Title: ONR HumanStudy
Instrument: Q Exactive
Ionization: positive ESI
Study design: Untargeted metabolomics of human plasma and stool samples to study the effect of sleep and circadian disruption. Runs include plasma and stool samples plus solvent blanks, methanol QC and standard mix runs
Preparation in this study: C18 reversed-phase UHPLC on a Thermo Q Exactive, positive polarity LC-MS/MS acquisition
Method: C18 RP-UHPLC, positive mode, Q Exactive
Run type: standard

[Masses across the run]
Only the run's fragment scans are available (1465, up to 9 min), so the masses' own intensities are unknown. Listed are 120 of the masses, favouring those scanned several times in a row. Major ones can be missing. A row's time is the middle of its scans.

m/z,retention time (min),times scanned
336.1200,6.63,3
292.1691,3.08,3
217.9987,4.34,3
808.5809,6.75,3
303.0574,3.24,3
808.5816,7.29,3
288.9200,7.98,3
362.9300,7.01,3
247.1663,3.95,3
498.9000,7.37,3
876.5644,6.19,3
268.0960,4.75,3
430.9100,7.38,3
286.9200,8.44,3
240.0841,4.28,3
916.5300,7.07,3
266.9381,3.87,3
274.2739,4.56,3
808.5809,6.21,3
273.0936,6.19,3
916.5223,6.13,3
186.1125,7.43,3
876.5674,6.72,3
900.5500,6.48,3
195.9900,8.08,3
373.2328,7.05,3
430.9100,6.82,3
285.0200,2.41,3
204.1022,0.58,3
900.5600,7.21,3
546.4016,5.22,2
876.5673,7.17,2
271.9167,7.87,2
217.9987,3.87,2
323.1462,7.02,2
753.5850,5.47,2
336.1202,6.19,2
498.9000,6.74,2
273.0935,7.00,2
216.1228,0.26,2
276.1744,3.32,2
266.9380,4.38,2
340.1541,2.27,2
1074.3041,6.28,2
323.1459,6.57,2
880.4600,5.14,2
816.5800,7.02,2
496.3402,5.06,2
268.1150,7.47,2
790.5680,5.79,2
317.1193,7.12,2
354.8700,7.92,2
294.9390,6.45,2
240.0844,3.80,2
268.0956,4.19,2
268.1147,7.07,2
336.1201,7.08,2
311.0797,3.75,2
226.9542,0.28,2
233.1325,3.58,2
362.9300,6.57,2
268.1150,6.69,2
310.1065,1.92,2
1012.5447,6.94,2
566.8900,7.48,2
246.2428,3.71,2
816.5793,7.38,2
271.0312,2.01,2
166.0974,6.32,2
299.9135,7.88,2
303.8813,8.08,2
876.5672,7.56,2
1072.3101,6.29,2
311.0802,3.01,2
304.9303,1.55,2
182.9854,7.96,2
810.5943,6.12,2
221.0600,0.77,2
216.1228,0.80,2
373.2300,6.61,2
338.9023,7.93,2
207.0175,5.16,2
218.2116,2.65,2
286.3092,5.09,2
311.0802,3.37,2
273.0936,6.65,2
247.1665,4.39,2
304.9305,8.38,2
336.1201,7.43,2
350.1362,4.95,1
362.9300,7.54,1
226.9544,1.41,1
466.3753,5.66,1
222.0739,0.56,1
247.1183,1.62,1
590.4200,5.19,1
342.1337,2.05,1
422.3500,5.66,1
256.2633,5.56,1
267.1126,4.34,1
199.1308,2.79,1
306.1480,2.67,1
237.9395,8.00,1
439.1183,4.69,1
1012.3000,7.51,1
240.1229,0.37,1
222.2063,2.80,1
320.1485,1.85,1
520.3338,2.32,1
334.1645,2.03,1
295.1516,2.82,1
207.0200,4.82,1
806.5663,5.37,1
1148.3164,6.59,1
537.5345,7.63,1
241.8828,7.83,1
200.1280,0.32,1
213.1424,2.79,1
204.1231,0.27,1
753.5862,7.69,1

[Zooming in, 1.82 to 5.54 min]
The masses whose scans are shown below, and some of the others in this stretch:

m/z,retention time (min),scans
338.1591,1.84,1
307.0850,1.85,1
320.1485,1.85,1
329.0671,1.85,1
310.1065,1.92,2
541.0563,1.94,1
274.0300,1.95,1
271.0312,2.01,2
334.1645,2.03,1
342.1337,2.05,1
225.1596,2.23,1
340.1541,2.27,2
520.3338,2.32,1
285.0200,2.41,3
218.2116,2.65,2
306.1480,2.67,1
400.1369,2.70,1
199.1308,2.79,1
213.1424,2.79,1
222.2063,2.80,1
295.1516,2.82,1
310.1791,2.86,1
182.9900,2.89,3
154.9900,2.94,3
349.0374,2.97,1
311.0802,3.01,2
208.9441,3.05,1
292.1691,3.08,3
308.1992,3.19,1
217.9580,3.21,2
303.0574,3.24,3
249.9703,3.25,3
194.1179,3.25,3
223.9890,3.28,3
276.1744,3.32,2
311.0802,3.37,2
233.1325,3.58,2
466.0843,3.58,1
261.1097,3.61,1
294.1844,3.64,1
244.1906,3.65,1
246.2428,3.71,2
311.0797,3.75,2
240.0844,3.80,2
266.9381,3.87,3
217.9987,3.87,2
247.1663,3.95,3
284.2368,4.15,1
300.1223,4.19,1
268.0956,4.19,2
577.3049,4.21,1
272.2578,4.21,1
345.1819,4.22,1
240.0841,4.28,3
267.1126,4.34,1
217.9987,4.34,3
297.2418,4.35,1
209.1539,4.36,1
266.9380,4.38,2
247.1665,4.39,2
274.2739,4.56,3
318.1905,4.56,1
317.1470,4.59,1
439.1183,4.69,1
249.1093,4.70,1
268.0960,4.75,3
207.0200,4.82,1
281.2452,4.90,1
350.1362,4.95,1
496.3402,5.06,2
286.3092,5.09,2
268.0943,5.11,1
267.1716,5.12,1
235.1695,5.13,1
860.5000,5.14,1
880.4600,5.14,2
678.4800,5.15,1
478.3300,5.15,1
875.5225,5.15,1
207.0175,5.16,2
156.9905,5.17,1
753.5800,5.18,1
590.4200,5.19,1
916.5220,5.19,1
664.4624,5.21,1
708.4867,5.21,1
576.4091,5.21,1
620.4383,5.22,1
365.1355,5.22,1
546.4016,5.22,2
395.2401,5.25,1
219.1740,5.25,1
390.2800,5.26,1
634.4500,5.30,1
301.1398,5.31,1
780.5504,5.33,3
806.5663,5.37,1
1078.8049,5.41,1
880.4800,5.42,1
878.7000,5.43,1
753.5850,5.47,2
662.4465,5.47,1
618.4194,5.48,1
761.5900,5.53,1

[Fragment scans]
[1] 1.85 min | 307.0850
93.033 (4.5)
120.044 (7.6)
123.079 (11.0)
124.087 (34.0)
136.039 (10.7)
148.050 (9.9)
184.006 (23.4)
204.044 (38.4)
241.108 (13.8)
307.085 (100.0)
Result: Likely Cc1cc(C)nc(NS(=O)(=O)c2ccc(NC=O)cc2)n1 (C13H14N4O3S, [M+H]+). Confidence 0.73.
Candidates for C13H14N4O3S [M+H]+, with the chance of each:
Cc1cc(C)nc(NS(=O)(=O)c2ccc(NC=O)cc2)n1, p=0.73
something else, p=0.27
Assigned peaks:
307.085 precursor
241.108 C13H13N4O+
204.044 C6H10N3O3S+
184.006 C7H6NO3S+ (*S(=O)(=O)c1ccc(NC=O)cc1)
148.050 C7H6N3O+
136.039 C7H6NO2+
124.087 C6H10N3+ (*Nc1nc(C)cc(C)n1)
123.079 C6H9N3+•
120.044 C7H6NO+ (*c1ccc(NC=O)cc1)
93.033 C6H5O+

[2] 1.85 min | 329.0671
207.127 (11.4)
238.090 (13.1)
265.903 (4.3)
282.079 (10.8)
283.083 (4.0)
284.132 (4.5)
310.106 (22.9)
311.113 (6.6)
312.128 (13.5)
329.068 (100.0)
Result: Appears at about the same time as scan 1, and together they fit one molecule, C13H14N4O3S, as [M+H]+ there and [M+Na]+ here. The ion is then C13H14N4NaO3S+.

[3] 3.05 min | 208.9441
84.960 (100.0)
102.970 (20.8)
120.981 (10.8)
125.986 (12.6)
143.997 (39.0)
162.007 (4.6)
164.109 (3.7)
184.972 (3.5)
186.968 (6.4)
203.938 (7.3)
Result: Likely inorganic or metal-containing ion. Confidence 0.80.

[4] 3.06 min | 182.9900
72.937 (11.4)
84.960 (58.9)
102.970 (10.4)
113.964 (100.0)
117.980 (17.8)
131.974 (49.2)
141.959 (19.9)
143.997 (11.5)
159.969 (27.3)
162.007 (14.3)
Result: Likely inorganic or metal-containing ion. Confidence 0.80.

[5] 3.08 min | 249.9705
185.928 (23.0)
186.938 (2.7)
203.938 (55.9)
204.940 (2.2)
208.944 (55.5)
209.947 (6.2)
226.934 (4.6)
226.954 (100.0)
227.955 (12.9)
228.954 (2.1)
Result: Likely inorganic or metal-containing ion. Confidence 0.80.

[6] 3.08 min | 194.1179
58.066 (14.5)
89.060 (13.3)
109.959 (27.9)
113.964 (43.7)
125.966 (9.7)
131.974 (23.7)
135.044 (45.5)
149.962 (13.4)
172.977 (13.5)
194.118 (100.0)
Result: Tentative composition C11H16NO2+.

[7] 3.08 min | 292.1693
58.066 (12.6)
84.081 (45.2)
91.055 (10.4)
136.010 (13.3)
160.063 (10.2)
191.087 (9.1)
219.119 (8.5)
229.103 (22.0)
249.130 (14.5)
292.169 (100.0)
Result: Tentative composition C20H22NO+. This scan alone may not settle the call.

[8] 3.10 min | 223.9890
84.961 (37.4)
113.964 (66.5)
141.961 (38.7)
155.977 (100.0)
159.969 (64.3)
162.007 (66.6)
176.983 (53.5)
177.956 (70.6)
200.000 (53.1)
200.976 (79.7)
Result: Likely inorganic or metal-containing ion. Confidence 0.80.

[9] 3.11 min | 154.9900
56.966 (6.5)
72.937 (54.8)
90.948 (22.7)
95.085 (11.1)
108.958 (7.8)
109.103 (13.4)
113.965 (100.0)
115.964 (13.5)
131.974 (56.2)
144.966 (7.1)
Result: Likely inorganic or metal-containing ion. Confidence 0.80.

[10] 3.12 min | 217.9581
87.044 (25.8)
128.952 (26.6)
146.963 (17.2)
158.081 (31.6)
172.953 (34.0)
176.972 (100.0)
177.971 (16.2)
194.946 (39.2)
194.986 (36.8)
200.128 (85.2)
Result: Likely inorganic or metal-containing ion. Confidence 0.80.

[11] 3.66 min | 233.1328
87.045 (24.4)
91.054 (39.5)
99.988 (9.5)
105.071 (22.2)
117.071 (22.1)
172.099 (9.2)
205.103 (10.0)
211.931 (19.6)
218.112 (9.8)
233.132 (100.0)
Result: Ion formula C18H17+; adduct and structure open. This scan alone may not settle the call.

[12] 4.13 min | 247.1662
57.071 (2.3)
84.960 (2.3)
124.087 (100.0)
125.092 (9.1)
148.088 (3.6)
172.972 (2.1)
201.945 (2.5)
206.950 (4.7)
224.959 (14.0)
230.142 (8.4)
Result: Ion formula C12H19N6+; adduct and structure open. Confidence 0.94.
Assigned peaks:
124.087 C6H10N3+

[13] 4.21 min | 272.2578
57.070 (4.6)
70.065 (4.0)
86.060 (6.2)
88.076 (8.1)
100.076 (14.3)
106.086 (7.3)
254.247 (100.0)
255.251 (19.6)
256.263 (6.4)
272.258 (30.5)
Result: Ion C16H34NO2+, likely [M+H]+ of C16H33NO2; structure open. Confidence 0.80.
Candidates for C16H33NO2 [M+H]+, with the chance of each:
CCCCCCCCCCCCN1CCOC(O)C1 (in silico), p=0.11
something else, p=0.89
Assigned peaks:
272.258 precursor
254.247 C16H32NO+
106.086 C4H12NO2+
100.076 C5H10NO+
88.076 C4H10NO+
86.060 C4H8NO+
70.065 C4H8N+
57.070 C4H9+

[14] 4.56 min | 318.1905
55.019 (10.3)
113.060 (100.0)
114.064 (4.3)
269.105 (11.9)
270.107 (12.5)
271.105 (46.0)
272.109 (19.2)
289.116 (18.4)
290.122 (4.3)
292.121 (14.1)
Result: Ion formula C15H28NO6+; adduct and structure open. Some main peaks are unassigned, so the spectrum may be mixed.

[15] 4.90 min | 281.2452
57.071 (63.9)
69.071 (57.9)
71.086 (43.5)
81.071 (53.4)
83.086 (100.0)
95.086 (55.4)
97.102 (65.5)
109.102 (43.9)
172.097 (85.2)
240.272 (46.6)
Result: Unassigned.

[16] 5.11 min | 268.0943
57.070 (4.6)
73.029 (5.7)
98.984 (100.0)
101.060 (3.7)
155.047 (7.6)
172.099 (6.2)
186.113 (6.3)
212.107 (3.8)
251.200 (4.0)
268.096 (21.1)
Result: Tentative formulas, best first: C9H19NO6P+ 0.41.

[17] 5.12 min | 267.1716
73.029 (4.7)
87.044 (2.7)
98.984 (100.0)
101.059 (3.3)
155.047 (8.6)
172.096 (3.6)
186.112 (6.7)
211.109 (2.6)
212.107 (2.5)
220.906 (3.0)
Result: Tentatively Tributyl phosphate, CCCCOP(=O)(OCCCC)OCCCC (C12H27O4P, [M+H]+). Confidence 0.64.
Candidates for C12H27O4P [M+H]+, with the chance of each:
Tributyl phosphate, CCCCOP(=O)(OCCCC)OCCCC, p=0.64
Triisobutyl phosphate, CC(C)COP(=O)(OCC(C)C)OCC(C)C, p=0.04
something else, p=0.32
Assigned peaks:
155.047 C4H12O4P+
98.984 H4O4P+

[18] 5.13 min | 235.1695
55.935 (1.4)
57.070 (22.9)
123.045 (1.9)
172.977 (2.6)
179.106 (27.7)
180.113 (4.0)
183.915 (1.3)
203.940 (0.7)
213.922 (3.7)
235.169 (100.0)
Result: Ion C15H23O2+, likely [M+H]+ of C15H22O2; structure open. This scan alone may not settle the call. Confidence 0.80.
Candidates for C15H22O2 [M+H]+, with the chance of each:
3,5-Ditert-butyl-4-hydroxybenzaldehyde, CC(C)(C)c1cc(C=O)cc(C(C)(C)C)c1O, p=0.20
Petasol, C=C(C)C1CC2(C)C(=CC1=O)CCC(O)C2C, p=0.15
3,5-Di-tert-butylsalicylaldehyde, CC(C)(C)c1cc(C=O)c(O)c(C(C)(C)C)c1, p=0.06
something else, p=0.59
Assigned peaks:
235.169 precursor
179.106 C11H15O2+
57.070 C4H9+

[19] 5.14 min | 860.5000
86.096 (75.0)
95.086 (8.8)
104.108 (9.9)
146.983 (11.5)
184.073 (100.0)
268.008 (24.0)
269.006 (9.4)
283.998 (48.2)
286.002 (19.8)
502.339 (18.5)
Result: Tentative composition C38H81NNaO14P2+. Another ion of the same compound would help confirm this. Confidence 0.54.
Assigned peaks:
502.339 C26H48NO8+
104.108 C5H14NO+
95.086 C7H11+
86.096 C5H12N+

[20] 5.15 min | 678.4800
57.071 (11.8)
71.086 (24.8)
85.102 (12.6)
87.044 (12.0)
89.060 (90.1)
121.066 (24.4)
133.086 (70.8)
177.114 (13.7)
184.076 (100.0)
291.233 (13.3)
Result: No annotation.

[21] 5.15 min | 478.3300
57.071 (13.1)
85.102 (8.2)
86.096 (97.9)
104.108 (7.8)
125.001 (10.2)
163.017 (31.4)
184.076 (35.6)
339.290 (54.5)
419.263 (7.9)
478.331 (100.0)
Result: Tentative composition C24H49NO6P+. Another ion of the same compound would help confirm this. Confidence 0.79.
Assigned peaks:
478.331 precursor
339.290 C21H39O3+
184.076 C12H10NO+
125.001 C2H6O4P+
104.108 C5H14NO+
86.096 C5H12N+
85.102 C6H13+
57.071 C4H9+

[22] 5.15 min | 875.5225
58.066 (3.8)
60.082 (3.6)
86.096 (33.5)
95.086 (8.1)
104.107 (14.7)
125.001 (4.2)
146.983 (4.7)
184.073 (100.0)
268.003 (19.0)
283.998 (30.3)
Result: Unassigned.

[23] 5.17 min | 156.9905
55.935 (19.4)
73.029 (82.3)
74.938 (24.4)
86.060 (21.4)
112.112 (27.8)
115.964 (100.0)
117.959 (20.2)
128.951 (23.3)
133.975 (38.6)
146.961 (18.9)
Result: Likely inorganic or metal-containing ion. This scan alone may not settle the call. Confidence 0.78.

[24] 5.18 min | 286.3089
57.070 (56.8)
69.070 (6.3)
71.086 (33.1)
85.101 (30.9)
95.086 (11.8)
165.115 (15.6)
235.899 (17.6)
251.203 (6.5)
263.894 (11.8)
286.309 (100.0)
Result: Tentative composition C18H40NO+. This scan alone may not settle the call. Confidence 0.66.
Assigned peaks:
286.309 precursor
95.086 C7H11+
85.101 C6H13+
71.086 C5H11+
69.070 C5H9+
57.070 C4H9+

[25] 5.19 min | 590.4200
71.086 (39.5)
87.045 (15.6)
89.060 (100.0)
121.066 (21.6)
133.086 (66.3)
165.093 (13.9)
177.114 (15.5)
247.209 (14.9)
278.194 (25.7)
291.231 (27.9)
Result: [M+NH4]+ of C31H56O9; a weak lead is CCCCCCCCCc1ccc(OCCOCCOCCOCCOCCOCCOCCOCCO)cc1 or something close to it. Confidence 0.53.
Candidates for C31H56O9 [M+NH4]+, with the chance of each:
CCCCCCCCCc1ccc(OCCOCCOCCOCCOCCOCCOCCOCCO)cc1, p=0.42
CCCCCCC(C)(C)c1ccc(OCCOCCOCCOCCOCCOCCOCCOCCO)cc1, p=0.07
CCC(C)CCC(CC)c1ccc(OCCOCCOCCOCCOCCOCCOCCOCCO)cc1, p=0.03
something else, p=0.48
Assigned peaks:
291.231 C19H31O2+
87.045 C4H7O2+
71.086 C5H11+

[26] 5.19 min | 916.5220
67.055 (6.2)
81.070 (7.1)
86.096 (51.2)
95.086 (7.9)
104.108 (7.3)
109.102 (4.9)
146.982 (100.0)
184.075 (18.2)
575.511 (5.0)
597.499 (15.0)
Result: No annotation.

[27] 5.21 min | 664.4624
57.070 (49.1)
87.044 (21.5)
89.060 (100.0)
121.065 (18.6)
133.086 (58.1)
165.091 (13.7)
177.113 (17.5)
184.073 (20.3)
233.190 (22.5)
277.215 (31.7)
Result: Level 3: related to the [M+NH4]+ ion of Nonoxynol-9, CCCCCCCCCc1ccc(OCCOCCOCCOCCOCCOCCOCCOCCOCCO)cc1, with +CH2O (+30.0106 Da). Likely C34H62O11, observed as [M+NH4]+. The formula is firmer than the structure.
Assigned peaks:
277.215 C18H29O2+
177.113 C8H17O4+
165.091 C10H13O2+
133.086 C6H13O3+
121.065 C8H9O+
89.060 C4H9O2+
87.044 C4H7O2+
57.070 C4H9+

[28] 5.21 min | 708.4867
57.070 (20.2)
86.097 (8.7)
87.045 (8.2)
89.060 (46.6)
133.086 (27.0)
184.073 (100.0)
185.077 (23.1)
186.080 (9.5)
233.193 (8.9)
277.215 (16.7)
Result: Unassigned.

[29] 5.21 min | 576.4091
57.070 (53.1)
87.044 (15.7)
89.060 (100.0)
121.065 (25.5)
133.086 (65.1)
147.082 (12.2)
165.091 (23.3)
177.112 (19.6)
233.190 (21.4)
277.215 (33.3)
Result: Tentatively Anapoe-X-114, CC(C)(C)CC(C)(C)c1ccc(OCCOCCOCCOCCOCCOCCOCCOCCO)cc1 (C30H54O9, [M+NH4]+). Confidence 0.53.
Candidates for C30H54O9 [M+NH4]+, with the chance of each:
Anapoe-X-114, CC(C)(C)CC(C)(C)c1ccc(OCCOCCOCCOCCOCCOCCOCCOCCO)cc1, p=0.53
CCCCCCCCc1ccc(OCCOCCOCCOCCOCCOCCOCCOCCO)cc1, p=0.11
something else, p=0.36
Assigned peaks:
277.215 C18H29O2+
233.190 C16H25O+
177.112 C8H17O4+
165.091 C10H13O2+
133.086 C6H13O3+
121.065 C8H9O+
89.060 C4H9O2+
87.044 C4H7O2+
57.070 C4H9+

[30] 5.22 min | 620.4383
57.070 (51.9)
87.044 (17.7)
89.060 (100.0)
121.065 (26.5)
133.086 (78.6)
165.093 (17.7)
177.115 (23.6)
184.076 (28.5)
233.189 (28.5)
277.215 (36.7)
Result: Ion formula C32H62NO10+; adduct and structure open. Confidence 1.00.
Assigned peaks:
277.215 C18H29O2+
233.189 C16H25O+
184.076 C12H10NO+
177.115 C11H15NO+•
133.086 C6H13O3+
121.065 C8H9O+
89.060 C4H9O2+
87.044 C4H7O2+
57.070 C4H9+

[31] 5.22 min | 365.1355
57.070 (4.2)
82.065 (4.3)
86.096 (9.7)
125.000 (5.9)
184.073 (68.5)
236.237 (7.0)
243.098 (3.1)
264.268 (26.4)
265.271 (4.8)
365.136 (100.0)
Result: No annotation.

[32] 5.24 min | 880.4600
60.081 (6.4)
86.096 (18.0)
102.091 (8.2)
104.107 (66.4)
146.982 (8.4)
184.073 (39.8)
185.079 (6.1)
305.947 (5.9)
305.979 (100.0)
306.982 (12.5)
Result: No confident match or formula.

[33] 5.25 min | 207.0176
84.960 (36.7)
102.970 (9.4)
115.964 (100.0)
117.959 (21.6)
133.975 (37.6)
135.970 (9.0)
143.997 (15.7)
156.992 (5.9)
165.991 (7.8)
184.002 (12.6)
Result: Likely inorganic or metal-containing ion. Confidence 0.80.

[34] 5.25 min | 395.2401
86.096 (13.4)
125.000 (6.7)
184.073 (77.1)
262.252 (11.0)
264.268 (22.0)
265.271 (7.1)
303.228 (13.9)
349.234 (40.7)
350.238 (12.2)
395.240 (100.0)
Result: Neutral losses: CH2O2 to 349.234.

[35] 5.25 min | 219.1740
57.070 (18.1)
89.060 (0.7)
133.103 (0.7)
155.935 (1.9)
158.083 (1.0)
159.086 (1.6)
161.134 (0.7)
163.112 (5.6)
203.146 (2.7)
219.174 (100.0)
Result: Ion C15H23O+, likely [M+H]+ of C15H22O; structure open. This scan alone may not settle the call. Confidence 0.87.
Candidates, with the chance of each:
3,5-Di-tert-butylbenzaldehyde, CC(C)(C)c1cc(C=O)cc(C(C)(C)C)c1 as [M+H]+, p=0.25
C=C1C=C(C(C)(C)C)C(=O)C(C(C)(C)C)=C1 as [M+H]+, p=0.12
3,5-Di-tert-butyl-4-hydroxybenzyl alcohol, CC(C)(C)c1cc(CO)cc(C(C)(C)C)c1O as [M+H-H2O]+, p=0.03
something else, p=0.60
Assigned peaks:
219.174 precursor
163.112 C11H15O+
57.070 C4H9+

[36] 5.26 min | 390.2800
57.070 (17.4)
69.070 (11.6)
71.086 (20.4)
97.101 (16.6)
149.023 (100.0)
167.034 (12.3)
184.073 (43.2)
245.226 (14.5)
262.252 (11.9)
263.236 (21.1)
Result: Unassigned.

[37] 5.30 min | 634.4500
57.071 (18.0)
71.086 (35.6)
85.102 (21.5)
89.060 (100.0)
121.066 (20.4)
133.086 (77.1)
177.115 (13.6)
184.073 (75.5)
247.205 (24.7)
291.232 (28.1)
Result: Unknown.

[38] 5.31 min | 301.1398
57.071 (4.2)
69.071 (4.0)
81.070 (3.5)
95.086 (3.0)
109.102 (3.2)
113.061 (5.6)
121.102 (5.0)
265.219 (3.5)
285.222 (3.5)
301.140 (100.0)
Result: Ion C16H22NaO4+, likely [M+Na]+ of C16H22O4; structure open. This scan alone may not settle the call. Confidence 0.75.
Assigned peaks:
301.140 precursor
121.102 C9H13+
113.061 C6H9O2+
109.102 C8H13+
95.086 C7H11+
81.070 C6H9+
69.071 C5H9+
57.071 C4H9+

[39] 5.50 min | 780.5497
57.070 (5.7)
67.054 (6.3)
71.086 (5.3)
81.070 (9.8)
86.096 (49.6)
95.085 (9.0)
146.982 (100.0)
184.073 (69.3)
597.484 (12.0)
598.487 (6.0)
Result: Tentative composition C44H79NO8P+. Confidence 0.69.
Assigned peaks:
184.073 C5H15NO4P+
95.085 C7H11+
86.096 C5H12N+
81.070 C6H9+
71.086 C5H11+
67.054 C5H7+
57.070 C4H9+

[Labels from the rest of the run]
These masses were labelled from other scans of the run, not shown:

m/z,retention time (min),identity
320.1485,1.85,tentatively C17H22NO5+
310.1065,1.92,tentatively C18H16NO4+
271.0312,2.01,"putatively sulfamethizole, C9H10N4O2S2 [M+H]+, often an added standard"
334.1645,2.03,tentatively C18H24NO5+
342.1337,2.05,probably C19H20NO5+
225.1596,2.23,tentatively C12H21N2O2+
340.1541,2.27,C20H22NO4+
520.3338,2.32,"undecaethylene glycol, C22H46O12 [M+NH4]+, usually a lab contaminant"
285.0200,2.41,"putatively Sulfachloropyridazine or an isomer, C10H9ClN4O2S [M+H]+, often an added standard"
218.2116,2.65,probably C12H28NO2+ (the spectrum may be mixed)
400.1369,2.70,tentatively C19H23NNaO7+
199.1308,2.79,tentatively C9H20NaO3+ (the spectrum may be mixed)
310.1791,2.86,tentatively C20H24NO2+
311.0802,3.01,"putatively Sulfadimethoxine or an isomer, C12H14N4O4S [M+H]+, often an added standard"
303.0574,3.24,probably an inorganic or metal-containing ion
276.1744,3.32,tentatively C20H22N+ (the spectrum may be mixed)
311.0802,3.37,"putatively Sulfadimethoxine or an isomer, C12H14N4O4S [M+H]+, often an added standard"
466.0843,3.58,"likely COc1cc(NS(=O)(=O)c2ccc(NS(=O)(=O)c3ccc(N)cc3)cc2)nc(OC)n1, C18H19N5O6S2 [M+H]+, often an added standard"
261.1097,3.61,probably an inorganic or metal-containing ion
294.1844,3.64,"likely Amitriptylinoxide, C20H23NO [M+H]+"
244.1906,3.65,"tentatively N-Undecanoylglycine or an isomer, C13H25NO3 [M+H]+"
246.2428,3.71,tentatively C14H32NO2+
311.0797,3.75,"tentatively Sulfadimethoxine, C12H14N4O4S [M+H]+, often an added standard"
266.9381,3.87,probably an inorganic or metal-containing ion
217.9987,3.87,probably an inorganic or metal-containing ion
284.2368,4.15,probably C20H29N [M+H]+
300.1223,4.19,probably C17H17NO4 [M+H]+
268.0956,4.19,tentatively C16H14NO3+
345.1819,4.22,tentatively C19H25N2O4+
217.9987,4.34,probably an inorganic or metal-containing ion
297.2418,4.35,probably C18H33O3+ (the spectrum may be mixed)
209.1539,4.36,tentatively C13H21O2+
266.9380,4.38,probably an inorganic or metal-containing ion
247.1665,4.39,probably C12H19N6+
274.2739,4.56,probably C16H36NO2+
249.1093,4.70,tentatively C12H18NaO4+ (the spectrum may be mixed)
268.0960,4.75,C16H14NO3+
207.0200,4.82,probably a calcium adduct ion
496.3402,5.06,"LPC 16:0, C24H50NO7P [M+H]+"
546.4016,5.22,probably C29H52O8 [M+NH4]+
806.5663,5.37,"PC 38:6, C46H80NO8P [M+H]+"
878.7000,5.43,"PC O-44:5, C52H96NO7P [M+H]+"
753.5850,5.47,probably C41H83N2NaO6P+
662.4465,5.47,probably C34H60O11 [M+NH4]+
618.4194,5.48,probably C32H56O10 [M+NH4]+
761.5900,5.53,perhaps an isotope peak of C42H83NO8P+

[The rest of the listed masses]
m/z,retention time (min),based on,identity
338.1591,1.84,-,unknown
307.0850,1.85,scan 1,"likely Cc1cc(C)nc(NS(=O)(=O)c2ccc(NC=O)cc2)n1, C13H14N4O3S [M+H]+"
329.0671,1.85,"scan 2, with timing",probably [M+Na]+ of the molecule that gives 307.0850 (likely Cc1cc(C)nc(NS(=O)(=O)c2ccc(NC=O)cc2)n1)
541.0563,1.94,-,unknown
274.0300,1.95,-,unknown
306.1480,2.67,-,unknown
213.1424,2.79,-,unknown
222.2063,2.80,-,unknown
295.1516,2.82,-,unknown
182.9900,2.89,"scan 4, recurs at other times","probably an inorganic or metal-containing ion (perhaps background, or a peak's tail)"
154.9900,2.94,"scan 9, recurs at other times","probably an inorganic or metal-containing ion (perhaps background, or a peak's tail)"
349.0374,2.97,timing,"probably [M+K]+ of the molecule that gives 311.0802 (putatively Sulfadimethoxine or an isomer), often an added standard"
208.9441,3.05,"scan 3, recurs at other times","probably an inorganic or metal-containing ion (perhaps background, or a peak's tail)"
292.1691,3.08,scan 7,tentatively C20H22NO+
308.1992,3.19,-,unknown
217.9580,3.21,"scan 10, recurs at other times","probably an inorganic or metal-containing ion (perhaps background, or a peak's tail)"
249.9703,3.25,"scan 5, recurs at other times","probably an inorganic or metal-containing ion (perhaps background, or a peak's tail)"
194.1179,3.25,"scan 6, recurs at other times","tentatively C11H16NO2+ (perhaps background, or a peak's tail)"
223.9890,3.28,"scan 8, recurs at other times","probably an inorganic or metal-containing ion (perhaps background, or a peak's tail)"
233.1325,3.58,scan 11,probably C18H17+
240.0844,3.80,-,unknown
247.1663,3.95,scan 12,C12H19N6+
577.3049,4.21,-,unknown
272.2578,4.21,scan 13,probably C16H33NO2 [M+H]+
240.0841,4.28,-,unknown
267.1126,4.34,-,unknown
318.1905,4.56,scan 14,probably C15H28NO6+ (the spectrum may be mixed)
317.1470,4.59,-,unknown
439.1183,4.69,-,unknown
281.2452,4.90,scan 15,unknown
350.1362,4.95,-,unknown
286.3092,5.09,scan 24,tentatively C18H40NO+
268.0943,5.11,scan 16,unknown
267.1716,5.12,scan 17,"tentatively Tributyl phosphate, C12H27O4P [M+H]+, usually a lab contaminant"
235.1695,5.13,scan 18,probably C15H22O2 [M+H]+
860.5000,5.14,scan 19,tentatively C38H81NNaO14P2+
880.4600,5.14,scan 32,unknown
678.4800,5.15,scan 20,unknown
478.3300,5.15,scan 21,tentatively C24H49NO6P+
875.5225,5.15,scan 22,unknown
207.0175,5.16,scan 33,probably an inorganic or metal-containing ion
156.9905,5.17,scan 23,probably an inorganic or metal-containing ion
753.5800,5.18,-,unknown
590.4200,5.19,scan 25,"tentatively CCCCCCCCCc1ccc(OCCOCCOCCOCCOCCOCCOCCOCCO)cc1 or an isomer, C31H56O9 [M+NH4]+, usually a lab contaminant"
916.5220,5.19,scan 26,unknown
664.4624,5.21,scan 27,"probably C34H62O11 [M+NH4]+, in a PEG-type series, so probably a contaminant"
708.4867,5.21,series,"probably an ethoxylated polymer, one of a series 44.026 Da apart in neutral mass"
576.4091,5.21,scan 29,"tentatively Anapoe-X-114, C30H54O9 [M+NH4]+, usually a lab contaminant"
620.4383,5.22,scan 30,"C32H62NO10+, in a PEG-type series, so probably a contaminant"
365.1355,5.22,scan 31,unknown
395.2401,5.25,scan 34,unknown
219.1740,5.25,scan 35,probably C15H22O [M+H]+
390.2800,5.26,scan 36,unknown
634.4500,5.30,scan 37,unknown
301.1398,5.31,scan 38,probably C16H22O4 [M+Na]+
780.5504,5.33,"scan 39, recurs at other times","tentatively C44H79NO8P+ (perhaps background, or a peak's tail)"
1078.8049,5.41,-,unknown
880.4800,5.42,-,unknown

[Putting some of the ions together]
- At 1.85 min, 2 masses probably come from one molecule, likely Cc1cc(C)nc(NS(=O)(=O)c2ccc(NC=O)cc2)n1 (C13H14N4O3S): 307.0850 [M+H]+ and 329.0671 [M+Na]+.
- At 3.01 min, 2 masses probably come from one molecule, putatively Sulfadimethoxine or an isomer (C12H14N4O4S), often an added standard: 311.0802 [M+H]+ and 349.0374 [M+K]+.